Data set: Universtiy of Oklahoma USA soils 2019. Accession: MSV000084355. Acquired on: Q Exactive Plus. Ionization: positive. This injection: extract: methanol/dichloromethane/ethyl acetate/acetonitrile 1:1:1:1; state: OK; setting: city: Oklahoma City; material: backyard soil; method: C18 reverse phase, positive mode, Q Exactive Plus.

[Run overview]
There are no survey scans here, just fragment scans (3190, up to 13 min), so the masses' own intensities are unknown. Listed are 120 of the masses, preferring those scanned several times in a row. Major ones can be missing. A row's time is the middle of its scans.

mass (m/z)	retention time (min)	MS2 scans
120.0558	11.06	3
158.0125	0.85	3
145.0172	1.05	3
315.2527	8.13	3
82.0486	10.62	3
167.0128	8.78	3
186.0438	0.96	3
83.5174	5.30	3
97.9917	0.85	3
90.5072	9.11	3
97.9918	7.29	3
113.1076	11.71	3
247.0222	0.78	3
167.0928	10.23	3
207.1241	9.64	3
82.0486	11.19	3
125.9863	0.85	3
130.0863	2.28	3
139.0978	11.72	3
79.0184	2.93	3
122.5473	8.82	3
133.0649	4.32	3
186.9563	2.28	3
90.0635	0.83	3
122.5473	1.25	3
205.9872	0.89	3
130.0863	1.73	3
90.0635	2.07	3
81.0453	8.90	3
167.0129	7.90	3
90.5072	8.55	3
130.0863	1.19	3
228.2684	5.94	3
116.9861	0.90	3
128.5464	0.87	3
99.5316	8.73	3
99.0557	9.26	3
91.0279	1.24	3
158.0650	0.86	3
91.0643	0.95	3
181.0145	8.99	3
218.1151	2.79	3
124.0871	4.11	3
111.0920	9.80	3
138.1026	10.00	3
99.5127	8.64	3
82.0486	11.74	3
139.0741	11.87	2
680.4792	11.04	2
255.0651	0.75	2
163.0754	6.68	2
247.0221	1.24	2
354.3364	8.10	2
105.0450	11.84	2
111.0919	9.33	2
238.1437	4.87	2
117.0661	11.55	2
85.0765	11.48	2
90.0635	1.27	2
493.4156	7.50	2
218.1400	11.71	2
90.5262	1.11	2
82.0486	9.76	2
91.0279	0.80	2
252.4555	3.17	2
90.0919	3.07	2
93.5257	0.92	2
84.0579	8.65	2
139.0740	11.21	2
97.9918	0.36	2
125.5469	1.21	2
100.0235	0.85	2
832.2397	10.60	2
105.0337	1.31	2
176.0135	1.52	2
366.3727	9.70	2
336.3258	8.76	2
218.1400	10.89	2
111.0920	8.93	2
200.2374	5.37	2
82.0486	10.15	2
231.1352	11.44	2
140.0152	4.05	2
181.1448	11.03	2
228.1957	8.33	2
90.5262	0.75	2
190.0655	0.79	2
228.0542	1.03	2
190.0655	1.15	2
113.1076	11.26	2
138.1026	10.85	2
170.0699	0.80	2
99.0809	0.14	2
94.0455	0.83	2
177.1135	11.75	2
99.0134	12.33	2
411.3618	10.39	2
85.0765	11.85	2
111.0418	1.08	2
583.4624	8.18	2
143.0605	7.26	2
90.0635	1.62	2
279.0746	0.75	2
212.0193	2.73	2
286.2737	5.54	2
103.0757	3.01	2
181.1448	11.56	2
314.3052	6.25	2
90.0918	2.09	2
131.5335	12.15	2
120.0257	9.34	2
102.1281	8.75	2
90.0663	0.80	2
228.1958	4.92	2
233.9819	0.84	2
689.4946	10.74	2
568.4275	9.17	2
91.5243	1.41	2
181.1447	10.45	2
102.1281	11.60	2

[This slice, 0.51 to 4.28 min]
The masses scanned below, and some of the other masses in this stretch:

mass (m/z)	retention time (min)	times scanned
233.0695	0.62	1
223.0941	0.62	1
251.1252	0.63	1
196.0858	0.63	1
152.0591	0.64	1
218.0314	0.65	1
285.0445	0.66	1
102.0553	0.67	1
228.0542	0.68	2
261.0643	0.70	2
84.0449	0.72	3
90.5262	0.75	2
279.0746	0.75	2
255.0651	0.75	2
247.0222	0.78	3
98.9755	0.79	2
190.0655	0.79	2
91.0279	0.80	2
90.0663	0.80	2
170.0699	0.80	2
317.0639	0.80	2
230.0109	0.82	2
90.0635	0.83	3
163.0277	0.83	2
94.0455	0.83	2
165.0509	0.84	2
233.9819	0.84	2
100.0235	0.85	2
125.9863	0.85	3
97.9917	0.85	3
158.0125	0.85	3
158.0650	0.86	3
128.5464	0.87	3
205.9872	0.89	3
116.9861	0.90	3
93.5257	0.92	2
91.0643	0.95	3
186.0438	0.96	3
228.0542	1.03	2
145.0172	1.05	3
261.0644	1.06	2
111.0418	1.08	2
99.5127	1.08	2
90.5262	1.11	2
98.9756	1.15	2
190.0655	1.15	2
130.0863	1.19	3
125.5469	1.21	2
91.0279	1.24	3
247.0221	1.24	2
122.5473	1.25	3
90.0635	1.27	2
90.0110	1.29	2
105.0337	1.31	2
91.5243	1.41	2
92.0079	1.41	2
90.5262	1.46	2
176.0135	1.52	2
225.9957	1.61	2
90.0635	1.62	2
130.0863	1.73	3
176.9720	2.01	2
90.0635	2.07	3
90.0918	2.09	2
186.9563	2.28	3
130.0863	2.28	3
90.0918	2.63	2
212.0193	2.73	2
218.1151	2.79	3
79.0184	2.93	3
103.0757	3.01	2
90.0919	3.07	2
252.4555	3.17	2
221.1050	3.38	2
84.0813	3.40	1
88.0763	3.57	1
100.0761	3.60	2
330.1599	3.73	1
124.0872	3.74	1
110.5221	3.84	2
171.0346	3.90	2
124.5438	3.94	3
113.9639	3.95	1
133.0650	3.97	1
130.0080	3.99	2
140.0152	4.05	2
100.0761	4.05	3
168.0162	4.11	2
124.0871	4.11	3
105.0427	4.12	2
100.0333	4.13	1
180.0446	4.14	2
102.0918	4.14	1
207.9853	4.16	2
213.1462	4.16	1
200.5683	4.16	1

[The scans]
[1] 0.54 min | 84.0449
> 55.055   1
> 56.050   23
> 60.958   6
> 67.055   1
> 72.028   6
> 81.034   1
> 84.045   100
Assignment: Candidate ion formulas, none certain: C4H6NO+, score 0.10. Precursor loses CO to 56.050. Fragments with one fitting formula: 56.050 C3H6N+.

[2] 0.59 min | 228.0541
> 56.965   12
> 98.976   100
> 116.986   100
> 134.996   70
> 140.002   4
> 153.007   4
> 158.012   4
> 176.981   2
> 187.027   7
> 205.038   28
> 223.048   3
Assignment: Likely calcium adduct ion: CaC8H14NO4+.

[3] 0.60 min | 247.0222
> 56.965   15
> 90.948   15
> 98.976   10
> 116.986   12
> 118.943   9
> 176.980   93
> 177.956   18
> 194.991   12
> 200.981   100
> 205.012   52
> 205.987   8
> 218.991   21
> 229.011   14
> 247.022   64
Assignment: Reads as inorganic or metal-containing ion.

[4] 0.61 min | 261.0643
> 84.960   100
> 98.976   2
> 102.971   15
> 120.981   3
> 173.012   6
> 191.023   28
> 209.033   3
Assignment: Likely calcium adduct ion: CaC9H17O6+.

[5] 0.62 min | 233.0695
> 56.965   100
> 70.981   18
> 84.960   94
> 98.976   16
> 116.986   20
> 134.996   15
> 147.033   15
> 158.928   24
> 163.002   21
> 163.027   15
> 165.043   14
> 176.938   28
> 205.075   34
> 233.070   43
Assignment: Likely calcium adduct ion: CaC8H17O5+.

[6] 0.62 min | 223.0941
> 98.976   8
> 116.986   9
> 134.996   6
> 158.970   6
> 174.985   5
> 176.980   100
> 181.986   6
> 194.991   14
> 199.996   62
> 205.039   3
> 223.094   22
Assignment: Ion formula probably C10H16NaO4+. This spectrum alone may not be enough to confirm it. Much of the strong signal is not assigned to this ion.

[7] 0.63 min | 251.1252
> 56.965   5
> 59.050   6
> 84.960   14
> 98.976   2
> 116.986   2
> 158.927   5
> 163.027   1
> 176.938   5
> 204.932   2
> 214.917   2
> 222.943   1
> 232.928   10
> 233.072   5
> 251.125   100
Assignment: Fragments with one fitting formula: 59.050 C3H7O+.

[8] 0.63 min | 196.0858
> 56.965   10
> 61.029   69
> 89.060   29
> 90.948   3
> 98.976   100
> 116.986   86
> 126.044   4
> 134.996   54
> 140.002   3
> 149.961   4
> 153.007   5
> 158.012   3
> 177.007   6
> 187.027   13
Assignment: Likely calcium adduct ion: CaC5H18NO4+.

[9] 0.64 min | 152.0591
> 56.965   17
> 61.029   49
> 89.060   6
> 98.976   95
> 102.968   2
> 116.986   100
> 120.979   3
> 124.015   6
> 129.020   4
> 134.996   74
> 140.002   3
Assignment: Fragments with one fitting formula: 89.060 C4H9O2+.

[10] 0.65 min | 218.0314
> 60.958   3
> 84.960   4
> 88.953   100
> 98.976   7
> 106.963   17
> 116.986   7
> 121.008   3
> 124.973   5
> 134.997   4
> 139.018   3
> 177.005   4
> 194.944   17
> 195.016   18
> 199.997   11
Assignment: Reads as inorganic or metal-containing ion.

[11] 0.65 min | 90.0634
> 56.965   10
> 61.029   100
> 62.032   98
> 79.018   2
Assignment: Precursor loses C2H4 to 62.032.

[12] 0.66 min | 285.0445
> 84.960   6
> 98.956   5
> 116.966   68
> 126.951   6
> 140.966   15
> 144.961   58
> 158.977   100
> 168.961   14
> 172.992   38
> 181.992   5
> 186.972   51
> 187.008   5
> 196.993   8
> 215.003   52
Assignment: Likely calcium adduct ion: CaC11H16NO3Cl+.

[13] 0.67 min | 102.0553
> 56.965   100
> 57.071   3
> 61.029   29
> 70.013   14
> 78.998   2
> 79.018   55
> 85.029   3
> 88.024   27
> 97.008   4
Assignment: Ion formula probably C4H8NO2+. Much of the strong signal is not assigned to this ion.

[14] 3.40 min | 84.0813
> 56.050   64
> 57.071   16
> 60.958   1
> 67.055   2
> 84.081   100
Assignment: Ion formula C5H10N+; adduct and structure open.
Annotated peaks: 56.050 C3H6N+ | 57.071 C4H9+ | 84.081 C5H10N+ (precursor)
Possible structures for C5H9N [M+H]+ (probability): 0.23 Pentanenitrile, CCCCC#N | 0.04 2-methyl-1-pyrroline, CC1=NCCC1 | 0.03 2-Methylbutyronitrile, CCC(C)C#N | 0.70 other

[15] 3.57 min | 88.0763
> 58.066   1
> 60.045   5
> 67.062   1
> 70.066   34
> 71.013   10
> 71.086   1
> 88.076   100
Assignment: Likely formula C4H9NO ([M+H]+, ion C4H10NO+).
Annotated peaks: 58.066 C3H8N+ | 60.045 C2H6NO+ | 70.066 C4H8N+ | 88.076 C4H10NO+ (precursor)
Possible structures for C4H9NO [M+H]+ (probability): 0.32 2-(1-Aziridinyl)ethanol, OCCN1CC1 | 0.06 pyrrolidin-3-ol, OC1CCNC1 | 0.05 3-aminobutan-2-one, CC(=O)C(C)N | 0.57 other

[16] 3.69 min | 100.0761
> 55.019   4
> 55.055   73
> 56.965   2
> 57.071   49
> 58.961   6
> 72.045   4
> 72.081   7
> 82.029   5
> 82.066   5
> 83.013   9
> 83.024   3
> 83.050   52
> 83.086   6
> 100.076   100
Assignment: Ion formula C5H10NO+; adduct and structure open.
Annotated peaks: 55.019 C3H3O+ | 55.055 C4H7+ | 57.071 C4H9+ | 72.045 C3H6NO+ | 72.081 C4H10N+ | 82.066 C5H8N+ | 83.050 C5H7O+ | 100.076 C5H10NO+ (precursor)

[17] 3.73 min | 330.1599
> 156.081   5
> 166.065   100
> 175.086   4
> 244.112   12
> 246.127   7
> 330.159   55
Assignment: Best formula C21H19N3O as [M+H]+; not identified further.
Annotated peaks: 156.081 C11H10N+ | 166.065 C12H8N+ | 175.086 C10H11N2O+ | 244.112 C18H14N+ | 246.127 C18H16N+ | 330.159 C21H20N3O+ (precursor)

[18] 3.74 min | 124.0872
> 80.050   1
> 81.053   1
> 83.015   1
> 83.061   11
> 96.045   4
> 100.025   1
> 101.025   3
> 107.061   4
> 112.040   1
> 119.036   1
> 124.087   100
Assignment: Ion formula C6H10N3+; adduct and structure open.
Annotated peaks: 80.050 C5H6N+ | 83.061 C4H7N2+ | 107.061 C6H7N2+ | 124.087 C6H10N3+ (precursor)

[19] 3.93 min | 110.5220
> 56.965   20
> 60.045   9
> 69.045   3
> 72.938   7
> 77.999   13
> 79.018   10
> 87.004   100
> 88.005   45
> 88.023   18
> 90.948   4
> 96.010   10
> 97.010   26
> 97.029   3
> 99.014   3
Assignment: No confident match or formula.

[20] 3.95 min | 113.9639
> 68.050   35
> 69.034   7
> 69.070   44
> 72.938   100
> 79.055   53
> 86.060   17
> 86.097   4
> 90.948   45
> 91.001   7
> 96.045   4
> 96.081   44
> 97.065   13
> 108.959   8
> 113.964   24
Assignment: Likely iron adduct ion: FeC2H4NO+.

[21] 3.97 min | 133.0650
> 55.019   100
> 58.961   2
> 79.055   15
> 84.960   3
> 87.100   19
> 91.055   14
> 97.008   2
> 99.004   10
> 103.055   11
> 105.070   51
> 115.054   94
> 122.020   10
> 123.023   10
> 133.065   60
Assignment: Putatively cinnamaldehyde (C9H8O, [M+H]+): O=CC=Cc1ccccc1.
Annotated peaks: 55.019 C3H3O+ | 79.055 C6H7+ (piece *c1ccccc1) | 91.055 C7H7+ benzyl/tropylium | 103.055 C8H7+ | 105.070 C8H9+ | 115.054 C9H7+ | 133.065 C9H9O+ (precursor)

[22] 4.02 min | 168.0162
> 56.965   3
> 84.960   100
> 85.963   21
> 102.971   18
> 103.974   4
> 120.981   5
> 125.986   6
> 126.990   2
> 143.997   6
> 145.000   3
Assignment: Reads as inorganic or metal-containing ion.

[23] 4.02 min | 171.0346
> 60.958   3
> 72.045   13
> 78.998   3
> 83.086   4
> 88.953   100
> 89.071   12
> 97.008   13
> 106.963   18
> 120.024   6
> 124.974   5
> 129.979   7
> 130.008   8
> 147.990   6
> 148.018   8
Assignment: No confident match or formula.

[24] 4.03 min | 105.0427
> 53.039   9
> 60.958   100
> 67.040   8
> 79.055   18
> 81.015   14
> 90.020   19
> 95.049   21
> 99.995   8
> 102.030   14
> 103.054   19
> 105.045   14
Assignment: Fragments with one fitting formula: 53.039 C4H5+.

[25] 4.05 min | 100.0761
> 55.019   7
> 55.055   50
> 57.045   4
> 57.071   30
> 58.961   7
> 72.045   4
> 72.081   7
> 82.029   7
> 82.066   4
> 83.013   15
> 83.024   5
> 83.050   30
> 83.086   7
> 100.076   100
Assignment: Ion formula C5H10NO+; adduct and structure open.
Annotated peaks: 55.019 C3H3O+ | 55.055 C4H7+ | 57.071 C4H9+ | 72.045 C3H6NO+ | 72.081 C4H10N+ | 82.066 C5H8N+ | 83.050 C5H7O+ | 100.076 C5H10NO+ (precursor)

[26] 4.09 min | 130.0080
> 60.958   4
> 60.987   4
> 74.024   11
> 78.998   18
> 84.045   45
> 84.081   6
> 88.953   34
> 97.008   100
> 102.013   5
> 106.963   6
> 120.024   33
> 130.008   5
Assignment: Likely aluminium adduct ion: AlC3H5NO3+.

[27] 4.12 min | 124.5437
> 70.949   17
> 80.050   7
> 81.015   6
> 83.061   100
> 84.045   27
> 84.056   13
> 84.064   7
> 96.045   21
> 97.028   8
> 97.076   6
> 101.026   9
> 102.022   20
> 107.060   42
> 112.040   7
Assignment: Unknown.

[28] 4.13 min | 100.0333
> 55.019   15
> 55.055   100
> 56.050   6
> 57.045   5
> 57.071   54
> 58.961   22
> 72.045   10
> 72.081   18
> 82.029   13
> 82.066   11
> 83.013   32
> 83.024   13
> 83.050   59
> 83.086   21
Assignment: Fragments with one fitting formula: 55.055 C4H7+.

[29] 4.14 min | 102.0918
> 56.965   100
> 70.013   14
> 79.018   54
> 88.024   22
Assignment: Ion formula probably C5H12NO+. This ion alone may not settle the call. Much of the strong signal is not assigned to this ion.

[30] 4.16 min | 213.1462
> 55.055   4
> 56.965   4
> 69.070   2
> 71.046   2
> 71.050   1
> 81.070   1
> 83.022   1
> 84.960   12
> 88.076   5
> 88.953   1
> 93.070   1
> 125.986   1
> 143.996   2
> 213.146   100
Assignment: Not annotated.

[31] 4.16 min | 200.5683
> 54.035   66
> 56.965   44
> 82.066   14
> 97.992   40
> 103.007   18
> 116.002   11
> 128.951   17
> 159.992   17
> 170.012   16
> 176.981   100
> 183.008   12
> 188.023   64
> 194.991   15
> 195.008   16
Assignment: Unassigned.

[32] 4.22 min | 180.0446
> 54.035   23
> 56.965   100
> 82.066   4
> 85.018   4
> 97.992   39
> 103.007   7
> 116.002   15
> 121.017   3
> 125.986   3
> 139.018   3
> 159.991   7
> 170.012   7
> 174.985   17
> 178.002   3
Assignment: Likely calcium adduct ion: CaC6H10N3O+.

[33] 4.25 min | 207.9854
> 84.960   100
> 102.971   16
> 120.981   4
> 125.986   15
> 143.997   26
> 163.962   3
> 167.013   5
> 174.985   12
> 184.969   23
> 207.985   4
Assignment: Reads as inorganic or metal-containing ion.

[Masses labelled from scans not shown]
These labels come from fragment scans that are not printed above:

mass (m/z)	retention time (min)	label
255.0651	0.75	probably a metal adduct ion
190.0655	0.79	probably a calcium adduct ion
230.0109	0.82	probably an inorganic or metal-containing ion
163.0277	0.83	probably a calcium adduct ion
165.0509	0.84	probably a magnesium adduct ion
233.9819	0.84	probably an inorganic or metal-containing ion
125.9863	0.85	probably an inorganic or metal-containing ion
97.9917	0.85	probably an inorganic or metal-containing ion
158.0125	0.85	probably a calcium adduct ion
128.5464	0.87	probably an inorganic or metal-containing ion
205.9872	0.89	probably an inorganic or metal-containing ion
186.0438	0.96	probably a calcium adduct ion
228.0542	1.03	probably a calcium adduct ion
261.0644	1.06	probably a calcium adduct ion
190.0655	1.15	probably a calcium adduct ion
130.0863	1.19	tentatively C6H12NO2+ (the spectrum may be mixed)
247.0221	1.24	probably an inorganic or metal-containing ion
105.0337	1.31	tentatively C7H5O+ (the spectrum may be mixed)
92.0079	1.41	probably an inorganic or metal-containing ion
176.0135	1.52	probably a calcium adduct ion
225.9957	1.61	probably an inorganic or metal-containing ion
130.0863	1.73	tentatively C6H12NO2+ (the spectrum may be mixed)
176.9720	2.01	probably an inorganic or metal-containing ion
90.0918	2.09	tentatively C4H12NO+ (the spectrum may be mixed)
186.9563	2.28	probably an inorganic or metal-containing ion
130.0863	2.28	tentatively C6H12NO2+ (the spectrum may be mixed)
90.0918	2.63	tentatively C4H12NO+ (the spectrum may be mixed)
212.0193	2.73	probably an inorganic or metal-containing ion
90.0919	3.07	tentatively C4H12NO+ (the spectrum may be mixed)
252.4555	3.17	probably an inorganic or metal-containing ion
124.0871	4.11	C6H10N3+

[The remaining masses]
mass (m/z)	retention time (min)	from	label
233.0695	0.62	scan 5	probably a calcium adduct ion
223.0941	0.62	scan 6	tentatively C10H16NaO4+ (the spectrum may be mixed)
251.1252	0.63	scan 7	no label
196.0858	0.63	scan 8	probably a calcium adduct ion
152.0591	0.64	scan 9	no label
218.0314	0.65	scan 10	probably an inorganic or metal-containing ion
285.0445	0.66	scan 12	probably a calcium adduct ion
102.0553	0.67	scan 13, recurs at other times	tentatively C4H8NO2+ (the spectrum may be mixed) (perhaps background, or a peak's tail)
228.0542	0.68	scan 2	probably a calcium adduct ion
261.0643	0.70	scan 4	probably a calcium adduct ion
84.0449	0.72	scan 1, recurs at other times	no label (perhaps background, or a peak's tail)
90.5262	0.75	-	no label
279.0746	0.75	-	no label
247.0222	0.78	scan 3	probably an inorganic or metal-containing ion
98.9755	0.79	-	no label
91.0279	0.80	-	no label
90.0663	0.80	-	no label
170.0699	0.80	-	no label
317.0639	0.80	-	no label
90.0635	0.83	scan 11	no label
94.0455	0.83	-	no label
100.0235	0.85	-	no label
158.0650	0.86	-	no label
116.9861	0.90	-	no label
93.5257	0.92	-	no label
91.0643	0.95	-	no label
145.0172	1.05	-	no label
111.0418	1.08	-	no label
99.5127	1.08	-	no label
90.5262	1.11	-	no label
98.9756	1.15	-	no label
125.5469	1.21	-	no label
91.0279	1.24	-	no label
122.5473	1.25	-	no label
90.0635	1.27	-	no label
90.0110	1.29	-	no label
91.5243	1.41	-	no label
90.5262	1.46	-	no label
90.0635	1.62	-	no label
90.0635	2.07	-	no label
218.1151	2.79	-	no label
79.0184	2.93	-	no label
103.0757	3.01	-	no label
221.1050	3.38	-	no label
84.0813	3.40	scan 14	C5H10N+
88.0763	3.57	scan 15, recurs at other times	probably C4H9NO [M+H]+ (perhaps background, or a peak's tail)
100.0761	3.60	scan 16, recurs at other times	C5H10NO+ (perhaps background, or a peak's tail)
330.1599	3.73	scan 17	probably C21H19N3O [M+H]+
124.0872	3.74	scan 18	C6H10N3+
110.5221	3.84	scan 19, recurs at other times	no label (perhaps background, or a peak's tail)
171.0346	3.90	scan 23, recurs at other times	no label (perhaps background, or a peak's tail)
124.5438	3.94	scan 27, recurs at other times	no label (perhaps background, or a peak's tail)
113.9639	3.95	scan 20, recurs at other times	probably an iron adduct ion (perhaps background, or a peak's tail)
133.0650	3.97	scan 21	putatively cinnamaldehyde, C9H8O [M+H]+
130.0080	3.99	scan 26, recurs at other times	probably an aluminium adduct ion (perhaps background, or a peak's tail)
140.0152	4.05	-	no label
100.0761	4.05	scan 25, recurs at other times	C5H10NO+ (perhaps background, or a peak's tail)
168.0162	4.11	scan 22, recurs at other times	probably an inorganic or metal-containing ion (perhaps background, or a peak's tail)
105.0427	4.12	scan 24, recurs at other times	no label (perhaps background, or a peak's tail)
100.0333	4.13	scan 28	no label
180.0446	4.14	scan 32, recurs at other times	probably a calcium adduct ion (perhaps background, or a peak's tail)
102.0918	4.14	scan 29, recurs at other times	tentatively C5H12NO+ (the spectrum may be mixed) (perhaps background, or a peak's tail)
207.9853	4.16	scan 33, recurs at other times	probably an inorganic or metal-containing ion (perhaps background, or a peak's tail)
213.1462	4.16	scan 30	no label
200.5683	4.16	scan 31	no label